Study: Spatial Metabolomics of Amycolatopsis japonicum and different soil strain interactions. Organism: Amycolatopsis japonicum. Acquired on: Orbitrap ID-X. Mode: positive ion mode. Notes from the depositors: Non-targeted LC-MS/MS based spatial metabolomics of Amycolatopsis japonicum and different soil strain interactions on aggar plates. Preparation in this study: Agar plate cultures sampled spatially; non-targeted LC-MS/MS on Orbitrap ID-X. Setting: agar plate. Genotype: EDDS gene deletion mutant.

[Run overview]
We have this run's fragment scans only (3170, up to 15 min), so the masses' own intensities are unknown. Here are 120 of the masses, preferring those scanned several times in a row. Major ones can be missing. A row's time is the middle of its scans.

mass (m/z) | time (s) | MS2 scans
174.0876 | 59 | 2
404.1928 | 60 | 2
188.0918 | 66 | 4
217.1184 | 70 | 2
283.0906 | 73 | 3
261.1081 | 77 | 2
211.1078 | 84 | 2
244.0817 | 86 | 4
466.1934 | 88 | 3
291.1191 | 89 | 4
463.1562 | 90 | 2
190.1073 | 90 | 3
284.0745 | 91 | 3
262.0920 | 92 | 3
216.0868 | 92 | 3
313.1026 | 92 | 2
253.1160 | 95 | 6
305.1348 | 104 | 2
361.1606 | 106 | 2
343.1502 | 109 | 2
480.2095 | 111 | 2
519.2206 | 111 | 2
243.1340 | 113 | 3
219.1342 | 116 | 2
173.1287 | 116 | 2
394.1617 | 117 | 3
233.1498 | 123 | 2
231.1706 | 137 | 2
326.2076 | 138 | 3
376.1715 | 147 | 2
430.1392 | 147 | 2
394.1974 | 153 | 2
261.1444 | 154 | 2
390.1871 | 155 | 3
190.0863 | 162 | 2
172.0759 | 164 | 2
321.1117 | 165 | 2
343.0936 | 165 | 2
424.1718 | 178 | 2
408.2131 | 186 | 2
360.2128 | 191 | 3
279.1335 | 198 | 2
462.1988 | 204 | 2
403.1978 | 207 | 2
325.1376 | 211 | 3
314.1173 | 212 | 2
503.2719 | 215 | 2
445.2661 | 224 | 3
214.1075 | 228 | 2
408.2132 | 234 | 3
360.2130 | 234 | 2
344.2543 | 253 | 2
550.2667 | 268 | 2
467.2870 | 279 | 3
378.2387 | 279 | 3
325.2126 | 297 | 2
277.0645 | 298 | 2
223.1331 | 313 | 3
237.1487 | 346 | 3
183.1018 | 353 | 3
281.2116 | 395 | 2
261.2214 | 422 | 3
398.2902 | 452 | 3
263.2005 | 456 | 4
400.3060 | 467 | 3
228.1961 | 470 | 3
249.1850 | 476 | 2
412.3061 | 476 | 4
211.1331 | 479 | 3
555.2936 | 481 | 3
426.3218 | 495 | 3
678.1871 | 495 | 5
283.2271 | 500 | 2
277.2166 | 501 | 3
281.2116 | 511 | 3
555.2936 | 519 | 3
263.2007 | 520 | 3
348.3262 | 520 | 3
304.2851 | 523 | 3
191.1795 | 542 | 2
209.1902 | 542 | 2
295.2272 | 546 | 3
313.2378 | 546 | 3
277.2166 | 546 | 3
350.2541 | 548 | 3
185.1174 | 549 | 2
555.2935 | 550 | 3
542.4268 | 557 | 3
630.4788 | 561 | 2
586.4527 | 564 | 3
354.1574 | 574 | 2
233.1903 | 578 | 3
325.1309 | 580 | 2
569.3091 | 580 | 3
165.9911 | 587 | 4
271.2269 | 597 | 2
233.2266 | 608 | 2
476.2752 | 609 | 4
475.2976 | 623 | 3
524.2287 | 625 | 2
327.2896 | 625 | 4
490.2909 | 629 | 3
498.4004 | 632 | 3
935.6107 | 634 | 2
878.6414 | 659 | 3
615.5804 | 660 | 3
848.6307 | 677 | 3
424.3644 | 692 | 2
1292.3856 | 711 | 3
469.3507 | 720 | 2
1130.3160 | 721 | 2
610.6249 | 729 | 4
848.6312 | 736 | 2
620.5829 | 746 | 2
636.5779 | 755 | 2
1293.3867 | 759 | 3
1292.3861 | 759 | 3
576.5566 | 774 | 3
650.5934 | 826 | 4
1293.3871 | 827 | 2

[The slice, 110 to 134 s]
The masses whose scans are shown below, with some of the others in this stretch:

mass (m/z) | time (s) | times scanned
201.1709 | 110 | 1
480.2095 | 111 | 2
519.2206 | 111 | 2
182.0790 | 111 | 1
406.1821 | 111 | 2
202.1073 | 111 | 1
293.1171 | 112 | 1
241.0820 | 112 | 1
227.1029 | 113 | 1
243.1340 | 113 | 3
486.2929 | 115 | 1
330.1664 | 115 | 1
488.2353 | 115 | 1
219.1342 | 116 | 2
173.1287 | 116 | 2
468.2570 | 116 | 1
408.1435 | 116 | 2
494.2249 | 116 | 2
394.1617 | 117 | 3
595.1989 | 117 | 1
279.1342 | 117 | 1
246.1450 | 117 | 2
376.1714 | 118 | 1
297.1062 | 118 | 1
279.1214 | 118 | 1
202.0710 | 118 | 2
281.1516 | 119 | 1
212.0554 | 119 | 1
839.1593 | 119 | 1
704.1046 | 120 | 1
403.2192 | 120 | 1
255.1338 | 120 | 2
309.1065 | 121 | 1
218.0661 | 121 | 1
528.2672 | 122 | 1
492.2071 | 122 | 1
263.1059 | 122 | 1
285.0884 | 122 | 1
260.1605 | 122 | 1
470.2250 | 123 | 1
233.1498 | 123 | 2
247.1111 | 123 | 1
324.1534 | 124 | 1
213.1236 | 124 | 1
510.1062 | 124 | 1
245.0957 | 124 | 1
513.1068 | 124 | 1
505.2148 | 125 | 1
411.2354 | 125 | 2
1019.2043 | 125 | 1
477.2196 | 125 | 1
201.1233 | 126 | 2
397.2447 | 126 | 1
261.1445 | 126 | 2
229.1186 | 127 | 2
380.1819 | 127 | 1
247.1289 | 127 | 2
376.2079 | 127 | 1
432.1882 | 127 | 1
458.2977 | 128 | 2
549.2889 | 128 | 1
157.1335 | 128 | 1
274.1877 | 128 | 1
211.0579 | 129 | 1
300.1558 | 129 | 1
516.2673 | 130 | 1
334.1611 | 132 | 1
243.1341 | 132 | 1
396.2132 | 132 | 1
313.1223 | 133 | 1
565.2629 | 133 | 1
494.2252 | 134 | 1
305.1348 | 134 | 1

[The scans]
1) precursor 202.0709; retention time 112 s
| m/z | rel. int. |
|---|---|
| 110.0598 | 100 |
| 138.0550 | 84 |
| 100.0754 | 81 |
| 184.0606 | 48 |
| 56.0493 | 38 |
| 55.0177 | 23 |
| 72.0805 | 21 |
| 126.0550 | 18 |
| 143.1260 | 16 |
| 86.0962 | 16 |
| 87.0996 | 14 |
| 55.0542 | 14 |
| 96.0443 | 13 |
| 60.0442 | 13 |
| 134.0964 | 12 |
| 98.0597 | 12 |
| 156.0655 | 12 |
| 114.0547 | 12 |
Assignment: The ion is C8H12NO5+. (p = 1.00). Likely class: Carboxylic acids and derivatives.
Annotated peaks: 184.0606 = C8H10NO4+ (loss of H2O); 156.0655 = C7H10NO3+ (loss of CH2O2); 138.0550 = C7H8NO2+ (loss of CH2O2 + H2O); 126.0550 = C6H8NO2+ (loss of C2H4O3); 114.0547 = C5H8NO2+ (loss of C3H4O3); 110.0598 = C6H8NO+ (loss of C2H4O4); 100.0754 = C5H10NO+; 98.0597 = C5H8NO+; 96.0443 = C5H6NO+; 86.0962 = C5H12N+; 72.0805 = C4H10N+; 60.0442 = C2H6NO+; 56.0493 = C3H6N+; 55.0542 = C4H7+; 55.0177 = C3H3O+

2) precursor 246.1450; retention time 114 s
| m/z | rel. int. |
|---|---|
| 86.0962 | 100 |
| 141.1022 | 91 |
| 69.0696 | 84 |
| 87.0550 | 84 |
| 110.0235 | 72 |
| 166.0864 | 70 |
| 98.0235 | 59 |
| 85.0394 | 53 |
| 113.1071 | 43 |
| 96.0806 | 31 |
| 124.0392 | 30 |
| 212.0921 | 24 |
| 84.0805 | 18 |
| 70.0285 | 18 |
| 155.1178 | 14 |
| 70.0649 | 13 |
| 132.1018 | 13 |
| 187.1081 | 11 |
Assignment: The ion is C10H20N3O4+. (p = 1.00). Likely class: Carboxylic acids and derivatives.
Annotated peaks: 187.1081 = C8H15N2O3+ (loss of C2H5NO); 166.0864 = C9H12NO2+; 155.1178 = C8H15N2O+ (loss of C2H5NO3); 141.1022 = C7H13N2O+; 132.1018 = C6H14NO2+; 124.0392 = C6H6NO2+; 113.1071 = C6H13N2+; 110.0235 = C5H4NO2+; 98.0235 = C4H4NO2+; 96.0806 = C6H10N+; 87.0550 = C3H7N2O+; 86.0962 = C5H12N+; 85.0394 = C3H5N2O+; 84.0805 = C5H10N+; 70.0649 = C4H8N+; 70.0285 = C3H4NO+; 69.0696 = C5H9+

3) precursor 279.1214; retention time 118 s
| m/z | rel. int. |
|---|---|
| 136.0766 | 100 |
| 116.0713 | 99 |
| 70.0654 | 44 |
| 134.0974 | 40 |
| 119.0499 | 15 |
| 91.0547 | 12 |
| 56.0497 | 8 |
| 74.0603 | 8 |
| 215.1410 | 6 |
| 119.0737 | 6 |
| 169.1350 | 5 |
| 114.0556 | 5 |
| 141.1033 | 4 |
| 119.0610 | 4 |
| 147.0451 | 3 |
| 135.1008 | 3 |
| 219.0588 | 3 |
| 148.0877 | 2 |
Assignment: Low-mass fragments fit 91.0547 C7H7+, 74.0603 C3H8NO+, 70.0654 C4H8N+, 56.0497 C3H6N+. Formula: undetermined. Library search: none.

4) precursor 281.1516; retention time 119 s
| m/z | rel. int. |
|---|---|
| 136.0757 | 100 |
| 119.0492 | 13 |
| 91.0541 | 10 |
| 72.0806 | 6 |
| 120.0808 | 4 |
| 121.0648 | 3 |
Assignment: Low-mass fragments fit 91.0541 C7H7+, 72.0806 C4H10N+. Formula: undetermined. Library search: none.

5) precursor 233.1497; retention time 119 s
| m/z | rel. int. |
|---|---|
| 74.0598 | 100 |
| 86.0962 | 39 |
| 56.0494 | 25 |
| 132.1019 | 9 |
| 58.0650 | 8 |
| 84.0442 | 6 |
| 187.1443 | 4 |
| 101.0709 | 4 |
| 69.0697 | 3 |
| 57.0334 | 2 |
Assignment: C10H21N2O4+; most likely C10H20N2O4 as [M+H]+. No structure assigned. (p = 0.99). Likely class: Carboxylic acids and derivatives.
Annotated peaks: 132.1019 = C6H14NO2+; 86.0962 = C5H12N+; 84.0442 = C4H6NO+; 74.0598 = C3H8NO+; 58.0650 = C3H8N+; 56.0494 = C3H6N+

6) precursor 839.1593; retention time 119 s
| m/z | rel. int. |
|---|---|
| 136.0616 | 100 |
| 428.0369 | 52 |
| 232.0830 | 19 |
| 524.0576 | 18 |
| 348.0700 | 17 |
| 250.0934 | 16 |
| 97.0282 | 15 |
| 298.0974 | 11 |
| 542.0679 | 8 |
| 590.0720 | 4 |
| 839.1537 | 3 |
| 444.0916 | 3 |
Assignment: Low-mass fragments fit 136.0616 C5H6N5+, 97.0282 C5H5O2+. Formula: undetermined. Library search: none.

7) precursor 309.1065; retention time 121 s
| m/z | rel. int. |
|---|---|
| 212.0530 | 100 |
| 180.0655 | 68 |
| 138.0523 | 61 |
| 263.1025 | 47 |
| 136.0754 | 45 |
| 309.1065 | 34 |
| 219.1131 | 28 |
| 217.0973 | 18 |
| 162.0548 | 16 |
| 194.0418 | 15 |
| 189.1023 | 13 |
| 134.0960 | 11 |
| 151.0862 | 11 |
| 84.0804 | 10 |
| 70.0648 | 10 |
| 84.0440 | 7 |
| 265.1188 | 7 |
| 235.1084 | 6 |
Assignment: Best ion formula, uncertain: C14H17N2O6+. (p = 0.59).
Annotated peaks: 309.1065 = C14H17N2O6+ (precursor); 265.1188 = C13H17N2O4+ (loss of CO2); 263.1025 = C13H15N2O4+ (loss of CH2O2); 235.1084 = C12H15N2O3+ (loss of C2H2O3); 219.1131 = C12H15N2O2+ (loss of C2H2O4); 217.0973 = C12H13N2O2+ (loss of C2H4O4); 189.1023 = C11H13N2O+; 180.0655 = C9H10NO3+; 162.0548 = C9H8NO2+; 151.0862 = C8H11N2O+; 136.0754 = C8H10NO+; 134.0960 = C9H12N+; 84.0804 = C5H10N+; 84.0440 = C4H6NO+; 70.0648 = C4H8N+

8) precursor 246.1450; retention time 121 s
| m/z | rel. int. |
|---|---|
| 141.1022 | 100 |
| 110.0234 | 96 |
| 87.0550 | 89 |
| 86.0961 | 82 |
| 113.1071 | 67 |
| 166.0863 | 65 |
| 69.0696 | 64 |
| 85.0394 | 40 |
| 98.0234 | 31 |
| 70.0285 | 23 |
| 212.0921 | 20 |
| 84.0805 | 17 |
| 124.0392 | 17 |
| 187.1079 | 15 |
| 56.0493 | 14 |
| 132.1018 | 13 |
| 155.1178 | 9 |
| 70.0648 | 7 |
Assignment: C10H20N3O4+; most likely C10H19N3O4 as [M+H]+. No structure assigned. (p = 0.98). Likely class: Carboxylic acids and derivatives.
Candidates for C10H19N3O4 [M+H]+, with the chance of each: Asparaginyl-Isoleucine, CCC(C)C(NC(=O)C(N)CC(N)=O)C(=O)O: 18%; Asn-Leu, CC(C)CC(NC(=O)C(N)CC(N)=O)C(=O)O: 4%; not listed: 78%
Annotated peaks: 187.1079 = C8H15N2O3+ (loss of C2H5NO); 166.0863 = C9H12NO2+; 155.1178 = C8H15N2O+ (loss of C2H5NO3); 141.1022 = C7H13N2O+; 132.1018 = C6H14NO2+; 124.0392 = C6H6NO2+; 113.1071 = C6H13N2+; 110.0234 = C5H4NO2+; 98.0234 = C4H4NO2+; 87.0550 = C3H7N2O+; 86.0961 = C5H12N+; 85.0394 = C3H5N2O+; 84.0805 = C5H10N+; 70.0648 = C4H8N+; 70.0285 = C3H4NO+; 69.0696 = C5H9+; 56.0493 = C3H6N+

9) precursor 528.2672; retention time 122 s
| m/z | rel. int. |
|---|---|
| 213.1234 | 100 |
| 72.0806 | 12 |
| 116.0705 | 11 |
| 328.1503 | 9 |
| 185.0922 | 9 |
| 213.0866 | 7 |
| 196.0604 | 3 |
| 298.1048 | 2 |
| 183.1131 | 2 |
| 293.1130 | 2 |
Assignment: C23H38N5O9+; most likely C23H37N5O9 as [M+H]+. No structure assigned. (p = 0.86). Likely class: Polypeptides.
Annotated peaks: 328.1503 = C14H22N3O6+; 213.1234 = C10H17N2O3+; 213.0866 = C9H13N2O4+; 185.0922 = C8H13N2O3+; 116.0705 = C5H10NO2+; 72.0806 = C4H10N+

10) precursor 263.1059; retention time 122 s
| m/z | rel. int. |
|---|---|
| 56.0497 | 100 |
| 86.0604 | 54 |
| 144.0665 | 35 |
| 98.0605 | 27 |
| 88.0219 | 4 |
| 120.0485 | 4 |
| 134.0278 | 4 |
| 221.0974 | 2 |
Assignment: Likely 2-acetamido-4-(2-acetamidoethylsulfanyl)butanoic acid, CC(=O)NCCSCCC(NC(C)=O)C(=O)O (C10H18N2O4S, [M+H]+). (p = 0.71). Likely class: Carboxylic acids and derivatives.
Candidates for C10H18N2O4S [M+H]+, with the chance of each: 2-acetamido-4-(2-acetamidoethylsulfanyl)butanoic acid, CC(=O)NCCSCCC(NC(C)=O)C(=O)O: 71%; not listed: 29%
Annotated peaks: 98.0605 = C5H8NO+; 88.0219 = C3H6NS+; 86.0604 = C4H8NO+ from *CCNC(C)=O; 56.0497 = C3H6N+

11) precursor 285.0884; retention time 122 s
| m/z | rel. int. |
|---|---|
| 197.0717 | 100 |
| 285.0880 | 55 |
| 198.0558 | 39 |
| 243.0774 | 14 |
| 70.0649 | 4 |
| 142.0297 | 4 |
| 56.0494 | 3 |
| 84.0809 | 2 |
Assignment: Comes out with scan 10, and the two masses fit one molecule, C10H18N2O4S, as [M+H]+ there and [M+Na]+ here. [M+Na]+ of C10H18N2O4S; best candidate, uncertain: 2-acetamido-4-(2-acetamidoethylsulfanyl)butanoic acid, CC(=O)NCCSCCC(NC(C)=O)C(=O)O. (p = 0.65). Likely class: Carboxylic acids and derivatives. This ion alone may not settle the call.
Annotated peaks: 285.0880 = C10H18N2NaO4S+ (precursor); 243.0774 = C8H16N2NaO3S+ (loss of C2H2O); 198.0558 = C7H13NNaO2S+ (loss of C3H5NO2); 197.0717 = C7H14N2NaOS+ (loss of C3H4O3); 142.0297 = C4H9NNaOS+; 70.0649 = C4H8N+

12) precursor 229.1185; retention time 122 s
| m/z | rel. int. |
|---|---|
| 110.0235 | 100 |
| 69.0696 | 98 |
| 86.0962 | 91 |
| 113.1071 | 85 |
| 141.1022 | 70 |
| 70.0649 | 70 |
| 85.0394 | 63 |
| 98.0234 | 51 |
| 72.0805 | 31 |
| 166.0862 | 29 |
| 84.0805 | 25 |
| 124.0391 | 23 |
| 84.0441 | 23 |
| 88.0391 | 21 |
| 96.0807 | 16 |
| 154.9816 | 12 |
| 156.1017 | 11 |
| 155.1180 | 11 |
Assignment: C10H17N2O4+; most likely C10H16N2O4 as [M+H]+. No structure assigned. (p = 0.85). Likely class: Carboxylic acids and derivatives.
Annotated peaks: 166.0862 = C9H12NO2+ (loss of CH5NO2); 156.1017 = C8H14NO2+ (loss of C2H3NO2); 155.1180 = C8H15N2O+ (loss of C2H2O3); 141.1022 = C7H13N2O+ (loss of C3H4O3); 124.0391 = C6H6NO2+; 113.1071 = C6H13N2+; 110.0235 = C5H4NO2+; 98.0234 = C4H4NO2+; 96.0807 = C6H10N+; 88.0391 = C3H6NO2+; 86.0962 = C5H12N+; 85.0394 = C3H5N2O+; 84.0805 = C5H10N+; 84.0441 = C4H6NO+; 72.0805 = C4H10N+; 70.0649 = C4H8N+; 69.0696 = C5H9+

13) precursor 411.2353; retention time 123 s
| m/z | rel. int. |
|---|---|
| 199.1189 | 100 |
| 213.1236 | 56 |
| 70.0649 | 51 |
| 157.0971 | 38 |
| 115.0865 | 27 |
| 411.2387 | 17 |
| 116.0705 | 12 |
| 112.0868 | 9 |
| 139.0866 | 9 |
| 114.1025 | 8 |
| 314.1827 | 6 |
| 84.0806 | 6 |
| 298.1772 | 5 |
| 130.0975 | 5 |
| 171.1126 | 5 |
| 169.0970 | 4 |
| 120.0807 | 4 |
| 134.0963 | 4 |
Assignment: C18H31N6O5+; most likely C18H30N6O5 as [M+H]+. No structure assigned. (p = 1.00). Likely class: Polypeptides.
Candidates for C18H30N6O5 [M+H]+, with the chance of each: CC(=O)NC(CCCNC(=N)N)C(=O)N1CCCC1C(=O)N1CCCC1C(=O)O (in silico): 16%; not listed: 84%
Annotated peaks: 411.2387 = C18H31N6O5+ (precursor); 314.1827 = C13H24N5O4+ (loss of C5H7NO); 213.1236 = C10H17N2O3+; 199.1189 = C8H15N4O2+; 171.1126 = C8H15N2O2+; 157.0971 = C7H13N2O2+; 139.0866 = C7H11N2O+; 130.0975 = C5H12N3O+; 116.0705 = C5H10NO2+; 115.0865 = C5H11N2O+; 114.1025 = C5H12N3+; 112.0868 = C5H10N3+; 84.0806 = C5H10N+; 70.0649 = C4H8N+

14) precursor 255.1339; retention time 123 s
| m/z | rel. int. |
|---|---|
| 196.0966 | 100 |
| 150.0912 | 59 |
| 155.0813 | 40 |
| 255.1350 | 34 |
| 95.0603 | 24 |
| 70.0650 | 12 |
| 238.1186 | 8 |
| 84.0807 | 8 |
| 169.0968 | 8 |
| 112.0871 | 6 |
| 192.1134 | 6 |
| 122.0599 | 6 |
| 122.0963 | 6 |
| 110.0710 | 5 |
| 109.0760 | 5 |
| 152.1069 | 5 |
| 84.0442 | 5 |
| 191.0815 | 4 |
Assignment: Best ion formula, uncertain: C12H19N2O4+. (p = 0.59). Likely class: Carboxylic acids and derivatives.
Annotated peaks: 255.1350 = C12H19N2O4+ (precursor); 196.0966 = C10H14NO3+ (loss of C2H5NO); 191.0815 = C10H11N2O2+; 169.0968 = C8H13N2O2+ (loss of C4H6O2); 155.0813 = C7H11N2O2+; 152.1069 = C9H14NO+; 150.0912 = C9H12NO+; 122.0963 = C8H12N+; 122.0599 = C7H8NO+; 109.0760 = C6H9N2+; 95.0603 = C5H7N2+; 84.0807 = C5H10N+; 84.0442 = C4H6NO+; 70.0650 = C4H8N+

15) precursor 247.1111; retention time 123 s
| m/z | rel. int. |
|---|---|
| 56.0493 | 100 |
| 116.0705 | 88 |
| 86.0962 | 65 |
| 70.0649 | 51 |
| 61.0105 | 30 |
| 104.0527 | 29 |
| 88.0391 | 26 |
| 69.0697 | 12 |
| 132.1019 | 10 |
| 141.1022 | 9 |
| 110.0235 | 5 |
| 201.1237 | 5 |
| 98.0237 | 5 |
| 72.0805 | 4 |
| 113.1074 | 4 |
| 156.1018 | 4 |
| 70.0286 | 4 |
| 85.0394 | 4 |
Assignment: Likely Methionylproline, CSCCC(N)C(=O)N1CCCC1C(=O)O or a close isomer (C10H18N2O3S, [M+H]+). (p = 0.72). Likely class: Carboxylic acids and derivatives.
Annotated peaks: 201.1237 = C9H17N2O3+ (loss of CH2S); 156.1018 = C8H14NO2+ (loss of C2H5NOS); 141.1022 = C7H13N2O+; 132.1019 = C6H14NO2+; 116.0705 = C5H10NO2+; 113.1074 = C6H13N2+; 110.0235 = C5H4NO2+; 104.0527 = C4H10NS+; 98.0237 = C4H4NO2+; 88.0391 = C3H6NO2+; 86.0962 = C5H12N+; 72.0805 = C4H10N+; 70.0649 = C4H8N+; 69.0697 = C5H9+; 61.0105 = C2H5S+; 56.0493 = C3H6N+

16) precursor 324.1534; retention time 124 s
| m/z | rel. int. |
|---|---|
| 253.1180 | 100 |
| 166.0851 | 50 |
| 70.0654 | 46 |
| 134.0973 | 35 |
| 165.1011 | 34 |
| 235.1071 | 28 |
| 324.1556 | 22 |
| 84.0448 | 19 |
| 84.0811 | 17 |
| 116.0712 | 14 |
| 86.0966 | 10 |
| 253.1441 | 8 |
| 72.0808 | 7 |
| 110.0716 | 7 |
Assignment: Best ion formula, uncertain: C13H23N3NaO5+. A better scan would help confirm this. (p = 0.73).
Candidates for C13H23N3O5 [M+Na]+, with the chance of each: (Ac)2-Lys-Ala, CC(=O)NCCCCC(NC(C)=O)C(=O)NC(C)C(=O)O: 10%; not listed: 90%
Annotated peaks: 324.1556 = C13H23N3NaO5+ (precursor); 253.1180 = C12H17N2O4+; 235.1071 = C12H15N2O3+; 166.0851 = C9H12NO2+; 165.1011 = C9H13N2O+; 134.0973 = C9H12N+; 116.0712 = C5H10NO2+; 110.0716 = C5H8N3+; 86.0966 = C5H12N+; 84.0811 = C5H10N+; 84.0448 = C4H6NO+; 72.0808 = C4H10N+; 70.0654 = C4H8N+

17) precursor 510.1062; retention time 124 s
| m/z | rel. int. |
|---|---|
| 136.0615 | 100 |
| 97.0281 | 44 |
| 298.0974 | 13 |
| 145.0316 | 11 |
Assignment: C16H25N5O10PS+; most likely C16H24N5O10PS as [M+H]+. No structure assigned. (p = 0.83). Likely class: Purine nucleotides.
Candidates for C16H24N5O10PS [M+H]+, with the chance of each: CSCC1OC(n2cnc3c(=N)n(C4OC(COP(=O)(O)O)C(O)C4O)cnc32)C(O)C1O (in silico): 11%; not listed: 89%
Annotated peaks: 145.0316 = C6H9O2S+; 136.0615 = C5H6N5+; 97.0281 = C5H5O2+

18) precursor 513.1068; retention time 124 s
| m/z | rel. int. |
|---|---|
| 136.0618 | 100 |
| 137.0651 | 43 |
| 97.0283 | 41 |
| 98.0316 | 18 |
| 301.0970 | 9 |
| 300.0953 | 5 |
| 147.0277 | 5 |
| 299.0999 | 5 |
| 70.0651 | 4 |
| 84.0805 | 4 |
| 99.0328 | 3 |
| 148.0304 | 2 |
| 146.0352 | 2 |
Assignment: Low-mass fragments fit 136.0618 C5H6N5+, 97.0283 C5H5O2+. Formula: undetermined. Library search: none.

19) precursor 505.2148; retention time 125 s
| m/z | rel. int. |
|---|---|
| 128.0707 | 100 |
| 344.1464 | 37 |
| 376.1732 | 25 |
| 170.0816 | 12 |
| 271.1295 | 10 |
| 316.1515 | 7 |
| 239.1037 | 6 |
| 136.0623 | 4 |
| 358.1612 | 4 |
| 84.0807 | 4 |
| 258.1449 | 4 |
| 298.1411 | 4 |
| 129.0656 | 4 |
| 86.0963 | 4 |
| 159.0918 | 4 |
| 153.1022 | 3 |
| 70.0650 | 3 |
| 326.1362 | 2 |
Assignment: Best ion formula, uncertain: C20H33N4O11+. (p = 0.66).
Annotated peaks: 358.1612 = C15H24N3O7+; 271.1295 = C12H19N2O5+; 258.1449 = C11H20N3O4+; 170.0816 = C8H12NO3+; 129.0656 = C5H9N2O2+; 128.0707 = C6H10NO2+; 84.0807 = C5H10N+

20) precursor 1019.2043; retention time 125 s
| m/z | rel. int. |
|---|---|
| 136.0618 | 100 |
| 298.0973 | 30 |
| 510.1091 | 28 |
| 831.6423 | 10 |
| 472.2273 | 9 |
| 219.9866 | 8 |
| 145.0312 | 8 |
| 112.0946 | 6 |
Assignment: Elutes with scan 17, and together they fit one molecule, C16H24N5O10PS, as [M+H]+ there and [2M+H]+ here. That would make the ion C32H49N10O20P2S2+.
Annotated peaks: 145.0312 = C6H9O2S+; 136.0618 = C5H6N5+

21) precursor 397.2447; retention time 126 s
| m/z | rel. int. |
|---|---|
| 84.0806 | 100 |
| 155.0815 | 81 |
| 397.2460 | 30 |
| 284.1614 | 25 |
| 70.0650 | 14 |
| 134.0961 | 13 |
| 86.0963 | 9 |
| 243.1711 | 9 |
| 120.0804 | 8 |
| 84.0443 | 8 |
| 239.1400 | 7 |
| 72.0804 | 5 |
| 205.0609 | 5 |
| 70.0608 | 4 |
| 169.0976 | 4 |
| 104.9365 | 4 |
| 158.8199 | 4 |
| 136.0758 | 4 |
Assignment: Candidate ion formulas, none certain: C19H33N4O5+ 0.62. If right, neutral C19H32N4O5, [M+H]+. Assuming C19H33N4O5+: fragment formulas: 243.1711 C12H23N2O3+, 205.0609 C10H9N2O3+, 169.0976 C8H13N2O2+, 155.0815 C7H11N2O2+, 134.0961 C9H12N+, 120.0804 C8H10N+, 86.0963 C5H12N+, 84.0806 C5H10N+, 84.0443 C4H6NO+, 72.0804 C4H10N+, 70.0650 C4H8N+. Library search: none.

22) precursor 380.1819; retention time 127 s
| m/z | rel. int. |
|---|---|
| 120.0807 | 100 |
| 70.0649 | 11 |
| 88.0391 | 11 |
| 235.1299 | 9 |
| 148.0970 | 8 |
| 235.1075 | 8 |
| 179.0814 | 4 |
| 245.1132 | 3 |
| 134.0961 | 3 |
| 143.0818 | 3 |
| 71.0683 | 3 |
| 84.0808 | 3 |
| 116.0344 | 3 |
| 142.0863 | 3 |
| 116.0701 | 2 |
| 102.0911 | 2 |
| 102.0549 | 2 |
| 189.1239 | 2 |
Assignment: C18H26N3O6+; most likely C18H25N3O6 as [M+H]+. No structure assigned. (p = 0.83).
Annotated peaks: 235.1075 = C12H15N2O3+; 179.0814 = C9H11N2O2+; 148.0970 = C6H14NO3+; 120.0807 = C8H10N+; 88.0391 = C3H6NO2+; 70.0649 = C4H8N+

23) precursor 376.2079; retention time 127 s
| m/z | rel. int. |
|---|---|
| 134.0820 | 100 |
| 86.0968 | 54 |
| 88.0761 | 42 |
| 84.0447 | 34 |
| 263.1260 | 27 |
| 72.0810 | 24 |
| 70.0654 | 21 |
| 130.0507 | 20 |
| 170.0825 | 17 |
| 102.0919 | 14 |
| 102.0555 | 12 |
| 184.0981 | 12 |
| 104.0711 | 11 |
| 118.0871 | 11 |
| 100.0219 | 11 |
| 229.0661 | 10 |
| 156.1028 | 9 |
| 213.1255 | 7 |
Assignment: C16H30N3O7+; most likely C16H29N3O7 as [M+H]+. No structure assigned. (p = 0.94).
Annotated peaks: 263.1260 = C13H17N3O3+•; 156.1028 = C8H14NO2+; 130.0507 = C5H8NO3+; 118.0871 = C5H12NO2+; 104.0711 = C4H10NO2+; 102.0919 = C5H12NO+; 102.0555 = C4H8NO2+; 88.0761 = C4H10NO+; 86.0968 = C5H12N+; 84.0447 = C4H6NO+; 72.0810 = C4H10N+; 70.0654 = C4H8N+

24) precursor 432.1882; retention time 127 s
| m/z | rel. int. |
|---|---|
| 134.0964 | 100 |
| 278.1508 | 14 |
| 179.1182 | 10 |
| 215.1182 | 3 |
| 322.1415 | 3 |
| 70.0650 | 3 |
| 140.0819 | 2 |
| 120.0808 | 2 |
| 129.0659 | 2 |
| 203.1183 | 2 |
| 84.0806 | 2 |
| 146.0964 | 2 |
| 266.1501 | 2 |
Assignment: Best ion formula, uncertain: C20H26N5O6+. This spectrum alone may not be enough to confirm it. (p = 0.67).
Annotated peaks: 278.1508 = C16H22O4+•; 179.1182 = C10H15N2O+; 134.0964 = C9H12N+

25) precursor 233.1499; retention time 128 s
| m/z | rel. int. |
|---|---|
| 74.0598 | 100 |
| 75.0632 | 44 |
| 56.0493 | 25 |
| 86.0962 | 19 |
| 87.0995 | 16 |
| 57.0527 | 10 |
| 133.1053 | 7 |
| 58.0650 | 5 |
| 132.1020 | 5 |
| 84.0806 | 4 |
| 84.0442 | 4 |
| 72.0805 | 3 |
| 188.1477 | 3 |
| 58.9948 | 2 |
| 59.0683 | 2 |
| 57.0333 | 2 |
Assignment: C10H21N2O4+; most likely C10H20N2O4 as [M+H]+. No structure assigned. (p = 0.99). Likely class: Carboxylic acids and derivatives.
Annotated peaks: 132.1020 = C6H14NO2+; 86.0962 = C5H12N+; 84.0806 = C5H10N+; 74.0598 = C3H8NO+; 58.0650 = C3H8N+; 56.0493 = C3H6N+

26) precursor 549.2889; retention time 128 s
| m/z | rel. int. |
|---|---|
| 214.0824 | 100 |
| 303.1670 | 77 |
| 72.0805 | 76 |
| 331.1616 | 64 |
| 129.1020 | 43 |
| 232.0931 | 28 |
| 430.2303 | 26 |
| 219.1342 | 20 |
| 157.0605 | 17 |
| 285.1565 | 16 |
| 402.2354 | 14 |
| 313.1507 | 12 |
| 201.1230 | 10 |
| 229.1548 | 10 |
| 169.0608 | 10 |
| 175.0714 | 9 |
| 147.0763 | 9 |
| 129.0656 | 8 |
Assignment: Low-mass fragments fit 169.0608 C7H9N2O3+, 157.0605 C6H9N2O3+, 147.0763 C5H11N2O3+, 129.1020 C6H13N2O+, 129.0656 C5H9N2O2+, 72.0805 C4H10N+. Formula: undetermined. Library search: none.

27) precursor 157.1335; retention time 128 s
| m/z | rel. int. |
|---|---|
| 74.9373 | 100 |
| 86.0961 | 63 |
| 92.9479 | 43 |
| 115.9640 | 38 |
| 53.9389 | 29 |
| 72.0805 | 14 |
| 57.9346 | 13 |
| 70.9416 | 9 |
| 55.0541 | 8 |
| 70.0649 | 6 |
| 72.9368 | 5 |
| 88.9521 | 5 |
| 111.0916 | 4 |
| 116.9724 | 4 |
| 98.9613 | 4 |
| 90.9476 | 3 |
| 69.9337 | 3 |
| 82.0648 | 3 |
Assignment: The ion is C8H17N2O+. A better scan would help confirm this. Much of the strong signal is not assigned to this ion.

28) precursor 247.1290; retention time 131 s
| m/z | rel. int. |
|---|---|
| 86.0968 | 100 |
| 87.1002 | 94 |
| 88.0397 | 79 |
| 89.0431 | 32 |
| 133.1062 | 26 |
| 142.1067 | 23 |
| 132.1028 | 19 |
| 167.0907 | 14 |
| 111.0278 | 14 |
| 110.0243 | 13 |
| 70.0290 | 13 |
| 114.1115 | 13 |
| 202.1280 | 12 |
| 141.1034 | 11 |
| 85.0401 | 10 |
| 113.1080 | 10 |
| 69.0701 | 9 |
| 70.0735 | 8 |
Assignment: C10H19N2O5+; most likely C10H18N2O5 as [M+H]+. No structure assigned. (p = 1.00). Likely class: Carboxylic acids and derivatives.
Annotated peaks: 167.0907 = C6H15O5+ (loss of C4H4N2); 113.1080 = C6H13N2+; 111.0278 = C2H7O5+; 110.0243 = C5H4NO2+; 88.0397 = C3H6NO2+; 86.0968 = C5H12N+; 85.0401 = C3H5N2O+; 70.0290 = C3H4NO+; 69.0701 = C5H9+

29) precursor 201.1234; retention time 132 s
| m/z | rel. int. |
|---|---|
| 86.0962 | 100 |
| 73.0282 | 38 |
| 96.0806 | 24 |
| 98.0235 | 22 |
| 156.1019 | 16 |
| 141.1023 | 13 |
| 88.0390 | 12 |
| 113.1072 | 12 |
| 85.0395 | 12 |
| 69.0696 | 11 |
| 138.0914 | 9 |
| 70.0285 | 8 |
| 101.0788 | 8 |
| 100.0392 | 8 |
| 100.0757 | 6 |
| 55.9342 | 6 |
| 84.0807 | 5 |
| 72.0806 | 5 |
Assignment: The ion is C9H17N2O3+. (p = 0.98).
Candidates for C9H16N2O3 [M+H]+, with the chance of each: CC(C)CC1N=C(O)C(CO)N=C1O: 17%; not listed: 83%
Annotated peaks: 156.1019 = C8H14NO2+ (loss of CH3NO); 141.1023 = C7H13N2O+ (loss of C2H4O2); 138.0914 = C8H12NO+ (loss of CH5NO2); 113.1072 = C6H13N2+ (loss of C3H4O3); 100.0757 = C5H10NO+; 100.0392 = C4H6NO2+; 98.0235 = C4H4NO2+; 96.0806 = C6H10N+; 88.0390 = C3H6NO2+; 86.0962 = C5H12N+; 85.0395 = C3H5N2O+; 84.0807 = C5H10N+; 73.0282 = C3H5O2+; 72.0806 = C4H10N+; 70.0285 = C3H4NO+; 69.0696 = C5H9+

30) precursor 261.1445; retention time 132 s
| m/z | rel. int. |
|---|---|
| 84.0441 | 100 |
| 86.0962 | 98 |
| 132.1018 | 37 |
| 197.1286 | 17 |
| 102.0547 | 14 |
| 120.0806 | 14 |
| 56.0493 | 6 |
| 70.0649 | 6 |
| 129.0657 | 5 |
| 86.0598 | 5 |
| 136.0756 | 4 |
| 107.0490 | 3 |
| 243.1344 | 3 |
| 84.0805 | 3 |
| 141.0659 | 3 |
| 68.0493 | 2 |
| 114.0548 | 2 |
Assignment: C11H21N2O5+; most likely C11H20N2O5 as [M+H]+. No structure assigned. (p = 0.98). Likely class: Carboxylic acids and derivatives.
Candidates for C11H20N2O5 [M+H]+, with the chance of each: Glu-Leu, CC(C)CC(NC(=O)C(N)CCC(=O)O)C(=O)O: 50%; glutamylisoleucine, CCC(C)C(NC(=O)C(N)CCC(=O)O)C(=O)O: 4%; not listed: 46%
Annotated peaks: 197.1286 = C10H17N2O2+ (loss of CH2O2 + H2O); 132.1018 = C6H14NO2+; 129.0657 = C5H9N2O2+; 120.0806 = C8H10N+; 102.0547 = C4H8NO2+; 86.0962 = C5H12N+; 86.0598 = C4H8NO+; 84.0441 = C4H6NO+; 70.0649 = C4H8N+; 56.0493 = C3H6N+

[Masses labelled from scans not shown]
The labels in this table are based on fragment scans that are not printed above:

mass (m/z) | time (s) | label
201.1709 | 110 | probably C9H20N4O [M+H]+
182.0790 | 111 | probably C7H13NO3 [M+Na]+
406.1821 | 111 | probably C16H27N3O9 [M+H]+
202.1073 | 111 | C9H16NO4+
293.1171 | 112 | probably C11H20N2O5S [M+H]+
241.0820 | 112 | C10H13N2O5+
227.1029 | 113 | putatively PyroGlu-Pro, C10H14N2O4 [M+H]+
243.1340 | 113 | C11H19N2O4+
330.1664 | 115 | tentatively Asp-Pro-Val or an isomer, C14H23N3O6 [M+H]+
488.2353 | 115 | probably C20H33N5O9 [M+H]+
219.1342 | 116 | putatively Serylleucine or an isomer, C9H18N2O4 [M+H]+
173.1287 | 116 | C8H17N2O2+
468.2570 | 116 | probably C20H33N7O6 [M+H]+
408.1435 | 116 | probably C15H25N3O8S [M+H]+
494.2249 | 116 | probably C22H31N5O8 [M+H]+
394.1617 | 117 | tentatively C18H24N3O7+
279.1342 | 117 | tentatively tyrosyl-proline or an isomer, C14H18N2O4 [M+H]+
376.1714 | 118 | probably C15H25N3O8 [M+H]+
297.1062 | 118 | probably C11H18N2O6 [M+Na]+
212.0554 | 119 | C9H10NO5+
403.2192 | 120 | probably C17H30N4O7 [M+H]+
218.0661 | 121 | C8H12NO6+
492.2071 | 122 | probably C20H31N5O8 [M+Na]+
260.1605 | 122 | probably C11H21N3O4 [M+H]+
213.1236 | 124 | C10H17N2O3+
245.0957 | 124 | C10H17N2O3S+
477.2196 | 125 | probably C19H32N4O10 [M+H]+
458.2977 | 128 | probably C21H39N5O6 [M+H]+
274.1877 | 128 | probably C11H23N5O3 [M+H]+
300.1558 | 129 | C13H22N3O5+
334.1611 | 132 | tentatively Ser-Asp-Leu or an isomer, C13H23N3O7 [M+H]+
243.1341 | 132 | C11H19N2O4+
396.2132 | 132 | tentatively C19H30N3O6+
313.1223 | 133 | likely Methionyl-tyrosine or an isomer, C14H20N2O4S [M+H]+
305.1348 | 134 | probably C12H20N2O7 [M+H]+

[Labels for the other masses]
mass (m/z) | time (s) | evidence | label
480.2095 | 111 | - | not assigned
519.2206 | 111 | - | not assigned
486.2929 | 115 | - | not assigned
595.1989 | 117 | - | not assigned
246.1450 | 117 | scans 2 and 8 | probably C10H19N3O4 [M+H]+
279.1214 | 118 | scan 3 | not assigned
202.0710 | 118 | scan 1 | C8H12NO5+
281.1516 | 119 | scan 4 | not assigned
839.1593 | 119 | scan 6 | not assigned
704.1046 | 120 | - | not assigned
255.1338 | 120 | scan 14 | tentatively C12H19N2O4+
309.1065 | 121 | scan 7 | tentatively C14H17N2O6+
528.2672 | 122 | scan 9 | probably C23H37N5O9 [M+H]+
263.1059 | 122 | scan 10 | likely 2-acetamido-4-(2-acetamidoethylsulfanyl)butanoic acid, C10H18N2O4S [M+H]+
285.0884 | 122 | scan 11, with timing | probably [M+Na]+ of the molecule that gives 263.1059 (C10H18N2O4S)
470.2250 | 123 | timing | probably [M+H]+ of the molecule that gives 492.2071 (C20H31N5O8)
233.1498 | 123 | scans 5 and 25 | probably C10H20N2O4 [M+H]+
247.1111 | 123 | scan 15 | likely Methionylproline or an isomer, C10H18N2O3S [M+H]+
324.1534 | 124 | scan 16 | tentatively C13H23N3NaO5+
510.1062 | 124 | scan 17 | probably C16H24N5O10PS [M+H]+
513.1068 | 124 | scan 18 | not assigned
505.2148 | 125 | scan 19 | tentatively C20H33N4O11+
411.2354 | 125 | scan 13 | probably C18H30N6O5 [M+H]+
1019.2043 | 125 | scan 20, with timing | probably [2M+H]+ of the molecule that gives 510.1062 (C16H24N5O10PS)
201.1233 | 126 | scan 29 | C9H17N2O3+
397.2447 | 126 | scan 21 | not assigned
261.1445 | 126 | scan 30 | probably C11H20N2O5 [M+H]+
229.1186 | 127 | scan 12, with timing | probably [M+H-H2O]+ of the molecule that gives 247.1289 (C10H18N2O5)
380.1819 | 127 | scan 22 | probably C18H25N3O6 [M+H]+
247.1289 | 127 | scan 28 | probably C10H18N2O5 [M+H]+
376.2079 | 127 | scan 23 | probably C16H29N3O7 [M+H]+
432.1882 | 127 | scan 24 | tentatively C20H26N5O6+
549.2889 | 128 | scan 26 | not assigned
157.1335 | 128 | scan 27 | probably C8H17N2O+ (the spectrum may be mixed)
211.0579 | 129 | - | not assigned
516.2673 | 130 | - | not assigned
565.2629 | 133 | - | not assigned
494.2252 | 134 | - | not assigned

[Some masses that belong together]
- At 122 s, 2 masses probably come from one molecule, C20H31N5O8: 492.2071 [M+Na]+ and 470.2250 [M+H]+.
- At 122 s, 2 masses probably come from one molecule, likely 2-acetamido-4-(2-acetamidoethylsulfanyl)butanoic acid (C10H18N2O4S): 263.1059 [M+H]+ and 285.0884 [M+Na]+.
- At 124 s, 2 masses probably come from one molecule, C16H24N5O10PS: 510.1062 [M+H]+ and 1019.2043 [2M+H]+.
- At 127 s, 2 masses probably come from one molecule, C10H18N2O5: 247.1289 [M+H]+ and 229.1186 [M+H-H2O]+.